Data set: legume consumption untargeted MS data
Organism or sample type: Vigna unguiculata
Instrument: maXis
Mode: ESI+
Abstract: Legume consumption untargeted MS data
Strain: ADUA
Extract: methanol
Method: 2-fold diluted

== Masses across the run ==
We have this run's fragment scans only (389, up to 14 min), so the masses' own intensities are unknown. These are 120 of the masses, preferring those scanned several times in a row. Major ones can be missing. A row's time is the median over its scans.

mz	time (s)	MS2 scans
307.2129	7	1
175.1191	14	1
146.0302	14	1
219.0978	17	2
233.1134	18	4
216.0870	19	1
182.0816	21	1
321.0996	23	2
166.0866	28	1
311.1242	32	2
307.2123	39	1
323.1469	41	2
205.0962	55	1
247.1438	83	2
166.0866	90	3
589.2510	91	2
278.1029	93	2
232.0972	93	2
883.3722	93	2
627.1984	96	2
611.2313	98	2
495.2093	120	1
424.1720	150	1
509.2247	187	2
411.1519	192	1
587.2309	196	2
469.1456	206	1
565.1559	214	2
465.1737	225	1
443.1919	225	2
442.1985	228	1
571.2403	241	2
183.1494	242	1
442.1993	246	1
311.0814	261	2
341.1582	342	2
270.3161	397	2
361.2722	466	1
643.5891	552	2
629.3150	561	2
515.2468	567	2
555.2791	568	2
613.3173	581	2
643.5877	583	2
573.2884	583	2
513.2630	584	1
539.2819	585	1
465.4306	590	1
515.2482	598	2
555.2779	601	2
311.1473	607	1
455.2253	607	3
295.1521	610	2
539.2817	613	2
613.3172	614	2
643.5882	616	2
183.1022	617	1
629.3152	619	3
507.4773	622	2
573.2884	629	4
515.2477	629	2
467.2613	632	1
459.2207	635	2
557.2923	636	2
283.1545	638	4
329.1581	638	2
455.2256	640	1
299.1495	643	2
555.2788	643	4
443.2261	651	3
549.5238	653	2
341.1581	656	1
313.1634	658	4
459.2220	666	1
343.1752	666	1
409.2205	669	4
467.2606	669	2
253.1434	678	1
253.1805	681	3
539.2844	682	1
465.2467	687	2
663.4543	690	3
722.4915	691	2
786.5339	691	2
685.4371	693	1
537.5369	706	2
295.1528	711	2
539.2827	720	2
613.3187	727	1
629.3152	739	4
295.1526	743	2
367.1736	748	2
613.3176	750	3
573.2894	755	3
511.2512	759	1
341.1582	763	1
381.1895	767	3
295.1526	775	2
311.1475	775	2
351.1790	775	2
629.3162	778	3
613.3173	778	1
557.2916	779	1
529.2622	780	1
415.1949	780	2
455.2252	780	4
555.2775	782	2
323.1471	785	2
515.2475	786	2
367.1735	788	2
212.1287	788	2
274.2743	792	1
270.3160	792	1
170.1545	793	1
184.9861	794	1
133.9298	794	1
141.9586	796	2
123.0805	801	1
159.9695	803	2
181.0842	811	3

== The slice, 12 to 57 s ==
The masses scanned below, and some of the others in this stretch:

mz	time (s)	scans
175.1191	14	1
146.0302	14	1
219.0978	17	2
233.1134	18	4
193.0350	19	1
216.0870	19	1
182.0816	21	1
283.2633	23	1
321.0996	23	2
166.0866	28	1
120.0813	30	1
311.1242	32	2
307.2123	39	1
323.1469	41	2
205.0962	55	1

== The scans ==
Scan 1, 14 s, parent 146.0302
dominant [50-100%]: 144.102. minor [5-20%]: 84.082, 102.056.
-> Not annotated.

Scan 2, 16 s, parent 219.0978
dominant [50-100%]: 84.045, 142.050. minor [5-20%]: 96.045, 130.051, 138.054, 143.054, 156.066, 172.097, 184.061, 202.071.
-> [M+H]+ of C8H14N2O5; best candidate, uncertain: 5-amino-2-(2-carboxyethylamino)-5-oxopentanoic acid, NC(=O)CCC(NCCC(=O)O)C(=O)O. (p = 0.64).
Structure candidates for C8H14N2O5 [M+H]+, most likely first: 5-amino-2-(2-carboxyethylamino)-5-oxopentanoic acid, NC(=O)CCC(NCCC(=O)O)C(=O)O: 0.64 | gamma-glutamyl-beta-alanine, NC(CCC(=O)NCCC(=O)O)C(=O)O: 0.03 | none of these: 0.33
Annotated peaks: 84.045 = C4H6NO+ | 96.045 = C5H6NO+ | 130.051 = C5H8NO3+ | 138.054 = C7H8NO2+ | 142.050 = C6H8NO3+ | 156.066 = C7H10NO3+ | 184.061 = C8H10NO4+ | 202.071 = C8H12NO5+

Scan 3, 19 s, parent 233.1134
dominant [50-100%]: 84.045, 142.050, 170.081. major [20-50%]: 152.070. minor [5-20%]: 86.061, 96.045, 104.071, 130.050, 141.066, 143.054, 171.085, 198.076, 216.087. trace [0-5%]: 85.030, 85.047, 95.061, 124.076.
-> Ion C9H17N2O5+, likely [M+H]+ of C9H16N2O5; structure open. (p = 1.00).
Structure candidates for C9H16N2O5 [M+H]+, most likely first: 5-amino-2-(2-carboxypropylamino)-5-oxopentanoic acid, CC(CNC(CCC(N)=O)C(=O)O)C(=O)O: 0.18 | CC(CNC(=O)CCC(N)C(=O)O)C(=O)O: 0.07 | gamma-Glutamyl-GABA, NC(CCC(=O)NCCCC(=O)O)C(=O)O: 0.03 | none of these: 0.72
Annotated peaks: 84.045 = C4H6NO+ | 85.030 = C4H5O2+ | 86.061 = C4H8NO+ | 95.061 = C5H7N2+ | 96.045 = C5H6NO+ | 104.071 = C4H10NO2+ | 124.076 = C7H10NO+ | 130.050 = C5H8NO3+ | 141.066 = C6H9N2O2+ | 142.050 = C6H8NO3+ | 152.070 = C8H10NO2+ | 170.081 = C8H12NO3+ | 198.076 = C9H12NO4+ | 216.087 = C9H14NO5+

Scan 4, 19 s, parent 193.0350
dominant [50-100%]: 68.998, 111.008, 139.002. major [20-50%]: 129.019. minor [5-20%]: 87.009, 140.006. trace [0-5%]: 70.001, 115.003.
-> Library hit: Citric acid; C6H8O7; [M+H]+; C(=O)(O)CC(O)(CC(=O)O)C(=O)O.
Annotated peaks: 68.998 = C3HO2+ | 87.009 = C3H3O3+ | 111.008 = C5H3O3+ | 115.003 = C4H3O4+ | 129.019 = C5H5O4+

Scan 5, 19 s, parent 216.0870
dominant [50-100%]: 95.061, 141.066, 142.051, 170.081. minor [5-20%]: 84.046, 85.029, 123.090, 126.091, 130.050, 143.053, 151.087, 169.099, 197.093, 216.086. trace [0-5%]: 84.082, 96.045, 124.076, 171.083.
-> Elutes with scan 3, and together they fit one molecule, C9H16N2O5, as [M+H]+ there and [M+H-NH3]+ here. The ion is then C9H14NO5+.
Annotated peaks: 84.046 = C4H6NO+ | 84.082 = C5H10N+ | 85.029 = C4H5O2+ | 96.045 = C5H6NO+ | 124.076 = C7H10NO+ | 126.091 = C7H12NO+ | 130.050 = C5H8NO3+ | 142.051 = C6H8NO3+ | 170.081 = C8H12NO3+ | 216.086 = precursor

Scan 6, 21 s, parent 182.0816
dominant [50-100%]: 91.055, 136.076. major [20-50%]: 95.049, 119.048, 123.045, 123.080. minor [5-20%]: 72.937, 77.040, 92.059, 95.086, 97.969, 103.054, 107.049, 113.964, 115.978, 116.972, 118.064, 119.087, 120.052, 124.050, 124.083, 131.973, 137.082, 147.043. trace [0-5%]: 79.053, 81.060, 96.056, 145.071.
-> Likely Tyrosine, NC(Cc1ccc(O)cc1)C(=O)O (C9H11NO3, [M+H]+). (p = 0.87).
Structure candidates for C9H11NO3 [M+H]+, most likely first: Tyrosine, NC(Cc1ccc(O)cc1)C(=O)O: 0.87 | none of these: 0.13
Annotated peaks: 77.040 = C6H5+ phenyl | 91.055 = C7H7+ benzyl/tropylium | 95.049 = C6H7O+ (*c1ccc(O)cc1) | 95.086 = C7H11+ | 103.054 = C8H7+ | 107.049 = C7H7O+ hydroxybenzyl | 136.076 = C8H10NO+ tyrosine immonium

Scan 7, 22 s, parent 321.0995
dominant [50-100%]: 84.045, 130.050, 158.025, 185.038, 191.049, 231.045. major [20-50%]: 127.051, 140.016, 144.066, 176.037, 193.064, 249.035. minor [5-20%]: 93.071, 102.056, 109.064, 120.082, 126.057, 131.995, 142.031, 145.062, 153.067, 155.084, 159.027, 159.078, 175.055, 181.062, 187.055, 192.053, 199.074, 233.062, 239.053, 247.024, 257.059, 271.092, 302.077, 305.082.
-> Fragments with one fitting formula: 144.066 C6H10NO3+, 126.057 C6H8NO2+, 120.082 C8H10N+, 102.056 C4H8NO2+, 93.071 C7H9+, 84.045 C4H6NO+. Often a marker: 84.045 (glutamate or glutamine fragment); isomers are possible. Tentative formulas, best first: C17H13N4O3+, score 0.29.

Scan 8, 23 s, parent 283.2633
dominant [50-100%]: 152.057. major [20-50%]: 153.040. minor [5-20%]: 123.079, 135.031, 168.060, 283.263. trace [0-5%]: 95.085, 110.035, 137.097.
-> Best ion formula, uncertain: C18H35O2+. This spectrum alone may not be enough to confirm it. Much of the strong signal is not assigned to this ion.

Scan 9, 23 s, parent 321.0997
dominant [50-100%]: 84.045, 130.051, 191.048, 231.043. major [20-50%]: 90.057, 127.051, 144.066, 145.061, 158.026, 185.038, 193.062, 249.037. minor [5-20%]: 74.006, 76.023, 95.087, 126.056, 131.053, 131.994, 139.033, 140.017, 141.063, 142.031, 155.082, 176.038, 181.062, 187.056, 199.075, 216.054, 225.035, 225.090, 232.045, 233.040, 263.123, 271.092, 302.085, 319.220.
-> Fragments with one fitting formula: 130.051 C5H8NO3+, 95.087 C7H11+, 90.057 C3H8NO2+, 84.045 C4H6NO+. Often a marker: 84.045 (glutamate or glutamine fragment); isomers are possible.

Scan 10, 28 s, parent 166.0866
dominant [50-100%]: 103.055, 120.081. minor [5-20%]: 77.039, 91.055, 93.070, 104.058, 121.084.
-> Putatively Phenylalanine (C9H11NO2, [M+H]+): NC(Cc1ccccc1)C(=O)O.
Annotated peaks: 91.055 = C7H7+ benzyl/tropylium | 93.070 = C7H9+ (*Cc1ccccc1) | 103.055 = C8H7+ | 120.081 = C8H10N+ phenylalanine immonium

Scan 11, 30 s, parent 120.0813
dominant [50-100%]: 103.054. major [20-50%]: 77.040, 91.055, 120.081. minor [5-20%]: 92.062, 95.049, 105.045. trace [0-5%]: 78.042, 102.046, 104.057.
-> The ion is C8H10N+. (p = 1.00).
Annotated peaks: 77.040 = C6H5+ | 91.055 = C7H7+ | 103.054 = C8H7+ | 120.081 = precursor

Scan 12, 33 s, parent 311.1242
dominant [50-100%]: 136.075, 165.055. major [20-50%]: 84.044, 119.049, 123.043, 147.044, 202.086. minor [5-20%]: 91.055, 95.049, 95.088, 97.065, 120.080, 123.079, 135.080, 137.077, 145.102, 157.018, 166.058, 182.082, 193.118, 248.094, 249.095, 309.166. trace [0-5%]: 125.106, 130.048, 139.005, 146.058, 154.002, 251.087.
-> Likely Glutamyltyrosine, NC(CCC(=O)NC(Cc1ccc(O)cc1)C(=O)O)C(=O)O (C14H18N2O6, [M+H]+). (p = 0.85).
Structure candidates for C14H18N2O6 [M+H]+, most likely first: Glutamyltyrosine, NC(CCC(=O)NC(Cc1ccc(O)cc1)C(=O)O)C(=O)O: 0.85 | none of these: 0.15
Annotated peaks: 84.044 = C4H6NO+ | 91.055 = C7H7+ benzyl/tropylium | 95.049 = C6H7O+ (*c1ccc(O)cc1) | 97.065 = C6H9O+ | 119.049 = C8H7O+ | 120.080 = C8H10N+ phenylalanine immonium | 136.075 = C8H10NO+ tyrosine immonium | 145.102 = C11H13+ | 147.044 = C9H7O2+ | 165.055 = C9H9O3+ (*C(Cc1ccc(O)cc1)C(=O)O) | 182.082 = C9H12NO3+ (*NC(Cc1ccc(O)cc1)C(=O)O) | 202.086 = C12H12NO2+ | 248.094 = C13H14NO4+

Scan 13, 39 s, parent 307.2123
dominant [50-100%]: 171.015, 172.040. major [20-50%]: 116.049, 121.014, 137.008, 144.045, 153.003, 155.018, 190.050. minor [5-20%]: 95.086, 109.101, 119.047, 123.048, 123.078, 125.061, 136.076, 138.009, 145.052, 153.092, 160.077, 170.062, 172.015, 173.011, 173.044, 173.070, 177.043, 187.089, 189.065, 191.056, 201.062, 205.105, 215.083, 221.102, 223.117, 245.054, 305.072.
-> Fragments with one fitting formula: 95.086 C7H11+.

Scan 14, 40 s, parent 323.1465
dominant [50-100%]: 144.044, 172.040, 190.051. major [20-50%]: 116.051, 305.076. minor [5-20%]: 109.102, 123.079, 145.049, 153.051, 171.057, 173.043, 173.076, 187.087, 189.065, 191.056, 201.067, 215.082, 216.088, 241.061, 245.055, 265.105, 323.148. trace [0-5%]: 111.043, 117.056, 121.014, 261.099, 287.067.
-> Fragments with one fitting formula: 116.051 C8H6N+, 109.102 C8H13+.

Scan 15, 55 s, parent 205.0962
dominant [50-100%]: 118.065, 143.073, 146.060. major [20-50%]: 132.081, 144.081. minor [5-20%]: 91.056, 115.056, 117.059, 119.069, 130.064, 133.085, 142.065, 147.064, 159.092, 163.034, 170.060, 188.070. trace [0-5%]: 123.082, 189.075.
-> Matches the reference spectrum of Tryptophan. Formula C11H12N2O2, ion [M+H]+, structure c1cccc2c(CC(N)C(=O)O)c[nH]c12.
Annotated peaks: 91.056 = C7H7+ | 115.056 = C9H7+ | 118.065 = C8H8N+ (*c1c[nH]c2ccccc12) | 132.081 = C9H10N+ (*Cc1c[nH]c2ccccc12) | 142.065 = C10H8N+ | 144.081 = C10H10N+ | 146.060 = C9H8NO+ | 159.092 = C10H11N2+ tryptophan immonium | 170.060 = C11H8NO+ | 188.070 = C11H10NO2+

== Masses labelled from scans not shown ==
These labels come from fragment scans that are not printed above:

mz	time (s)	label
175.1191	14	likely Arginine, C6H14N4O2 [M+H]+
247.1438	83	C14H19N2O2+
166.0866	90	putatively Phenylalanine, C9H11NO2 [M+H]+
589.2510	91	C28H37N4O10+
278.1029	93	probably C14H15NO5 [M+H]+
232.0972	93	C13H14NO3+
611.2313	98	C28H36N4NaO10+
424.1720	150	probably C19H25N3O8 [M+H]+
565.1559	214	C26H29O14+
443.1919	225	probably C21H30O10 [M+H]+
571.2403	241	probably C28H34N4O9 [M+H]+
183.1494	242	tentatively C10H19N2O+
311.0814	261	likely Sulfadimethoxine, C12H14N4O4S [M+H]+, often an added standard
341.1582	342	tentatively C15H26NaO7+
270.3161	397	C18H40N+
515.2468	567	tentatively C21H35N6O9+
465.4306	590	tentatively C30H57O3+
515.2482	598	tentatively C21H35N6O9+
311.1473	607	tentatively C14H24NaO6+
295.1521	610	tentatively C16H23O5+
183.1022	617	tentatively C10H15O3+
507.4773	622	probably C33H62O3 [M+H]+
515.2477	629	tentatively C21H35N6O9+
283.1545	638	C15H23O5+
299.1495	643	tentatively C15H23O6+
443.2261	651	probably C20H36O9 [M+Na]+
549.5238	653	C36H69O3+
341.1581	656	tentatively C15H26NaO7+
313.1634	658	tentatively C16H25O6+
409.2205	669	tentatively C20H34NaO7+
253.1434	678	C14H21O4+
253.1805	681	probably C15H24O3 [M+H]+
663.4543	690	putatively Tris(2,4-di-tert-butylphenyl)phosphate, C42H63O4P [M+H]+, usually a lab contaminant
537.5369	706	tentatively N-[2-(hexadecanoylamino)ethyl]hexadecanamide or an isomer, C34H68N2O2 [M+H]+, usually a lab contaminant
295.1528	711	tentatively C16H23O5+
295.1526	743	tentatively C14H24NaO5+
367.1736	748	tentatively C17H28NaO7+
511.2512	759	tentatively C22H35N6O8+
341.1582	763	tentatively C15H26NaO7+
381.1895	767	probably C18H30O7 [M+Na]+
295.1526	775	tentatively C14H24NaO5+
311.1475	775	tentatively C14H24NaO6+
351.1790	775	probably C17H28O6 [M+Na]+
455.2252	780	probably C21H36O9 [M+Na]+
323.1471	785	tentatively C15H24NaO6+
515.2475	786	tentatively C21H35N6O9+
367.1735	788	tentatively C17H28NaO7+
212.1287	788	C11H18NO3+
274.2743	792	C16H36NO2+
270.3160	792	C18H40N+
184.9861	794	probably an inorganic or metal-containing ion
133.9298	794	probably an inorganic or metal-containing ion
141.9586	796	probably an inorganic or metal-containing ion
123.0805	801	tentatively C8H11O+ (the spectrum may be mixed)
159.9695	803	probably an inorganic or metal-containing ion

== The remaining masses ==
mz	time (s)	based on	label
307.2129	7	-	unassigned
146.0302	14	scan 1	unassigned
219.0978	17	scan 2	tentatively 5-amino-2-(2-carboxyethylamino)-5-oxopentanoic acid, C8H14N2O5 [M+H]+
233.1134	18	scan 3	probably C9H16N2O5 [M+H]+
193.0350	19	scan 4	putatively Citric acid, C6H8O7 [M+H]+
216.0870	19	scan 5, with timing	probably [M+H-NH3]+ of the molecule that gives 233.1134 (C9H16N2O5)
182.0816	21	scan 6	likely Tyrosine, C9H11NO3 [M+H]+
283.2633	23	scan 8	tentatively C18H35O2+ (the spectrum may be mixed)
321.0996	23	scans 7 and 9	unassigned
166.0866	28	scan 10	putatively Phenylalanine, C9H11NO2 [M+H]+
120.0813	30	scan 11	C8H10N+
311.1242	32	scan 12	likely Glutamyltyrosine, C14H18N2O6 [M+H]+
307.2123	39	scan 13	unassigned
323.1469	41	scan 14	unassigned
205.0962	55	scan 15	putatively Tryptophan, C11H12N2O2 [M+H]+
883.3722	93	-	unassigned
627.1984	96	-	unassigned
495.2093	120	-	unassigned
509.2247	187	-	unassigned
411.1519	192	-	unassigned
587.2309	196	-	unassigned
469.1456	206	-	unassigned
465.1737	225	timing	probably [M+Na]+ of the molecule that gives 443.1919 (C21H30O10)
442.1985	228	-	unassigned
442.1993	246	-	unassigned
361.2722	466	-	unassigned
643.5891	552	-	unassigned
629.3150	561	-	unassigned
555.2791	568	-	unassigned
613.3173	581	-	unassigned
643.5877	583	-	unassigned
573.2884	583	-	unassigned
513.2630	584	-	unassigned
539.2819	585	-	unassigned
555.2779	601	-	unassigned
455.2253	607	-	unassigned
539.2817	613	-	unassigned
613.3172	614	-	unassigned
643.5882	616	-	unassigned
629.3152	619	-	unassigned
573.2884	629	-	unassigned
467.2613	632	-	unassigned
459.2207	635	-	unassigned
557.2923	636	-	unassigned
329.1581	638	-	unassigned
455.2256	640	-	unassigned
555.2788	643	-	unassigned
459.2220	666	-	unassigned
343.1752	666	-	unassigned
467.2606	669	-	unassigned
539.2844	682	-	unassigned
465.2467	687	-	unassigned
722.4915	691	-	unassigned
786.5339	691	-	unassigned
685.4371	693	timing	probably [M+Na]+ of the molecule that gives 663.4543 (putatively Tris(2,4-di-tert-butylphenyl)phosphate), usually a lab contaminant
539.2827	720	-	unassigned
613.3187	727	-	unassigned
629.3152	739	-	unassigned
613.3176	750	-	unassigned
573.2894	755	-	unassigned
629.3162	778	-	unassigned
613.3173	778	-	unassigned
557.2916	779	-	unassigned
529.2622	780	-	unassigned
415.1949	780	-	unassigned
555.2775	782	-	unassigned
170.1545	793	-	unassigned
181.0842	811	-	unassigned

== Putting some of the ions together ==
- At 18 s, 2 masses probably come from one molecule, C9H16N2O5: 233.1134 [M+H]+ and 216.0870 [M+H-NH3]+.
- At 225 s, 2 masses probably come from one molecule, C21H30O10: 443.1919 [M+H]+ and 465.1737 [M+Na]+.
- At 690 s, 2 masses probably come from one molecule, putatively Tris(2,4-di-tert-butylphenyl)phosphate (C42H63O4P), usually a lab contaminant: 663.4543 [M+H]+ and 685.4371 [M+Na]+.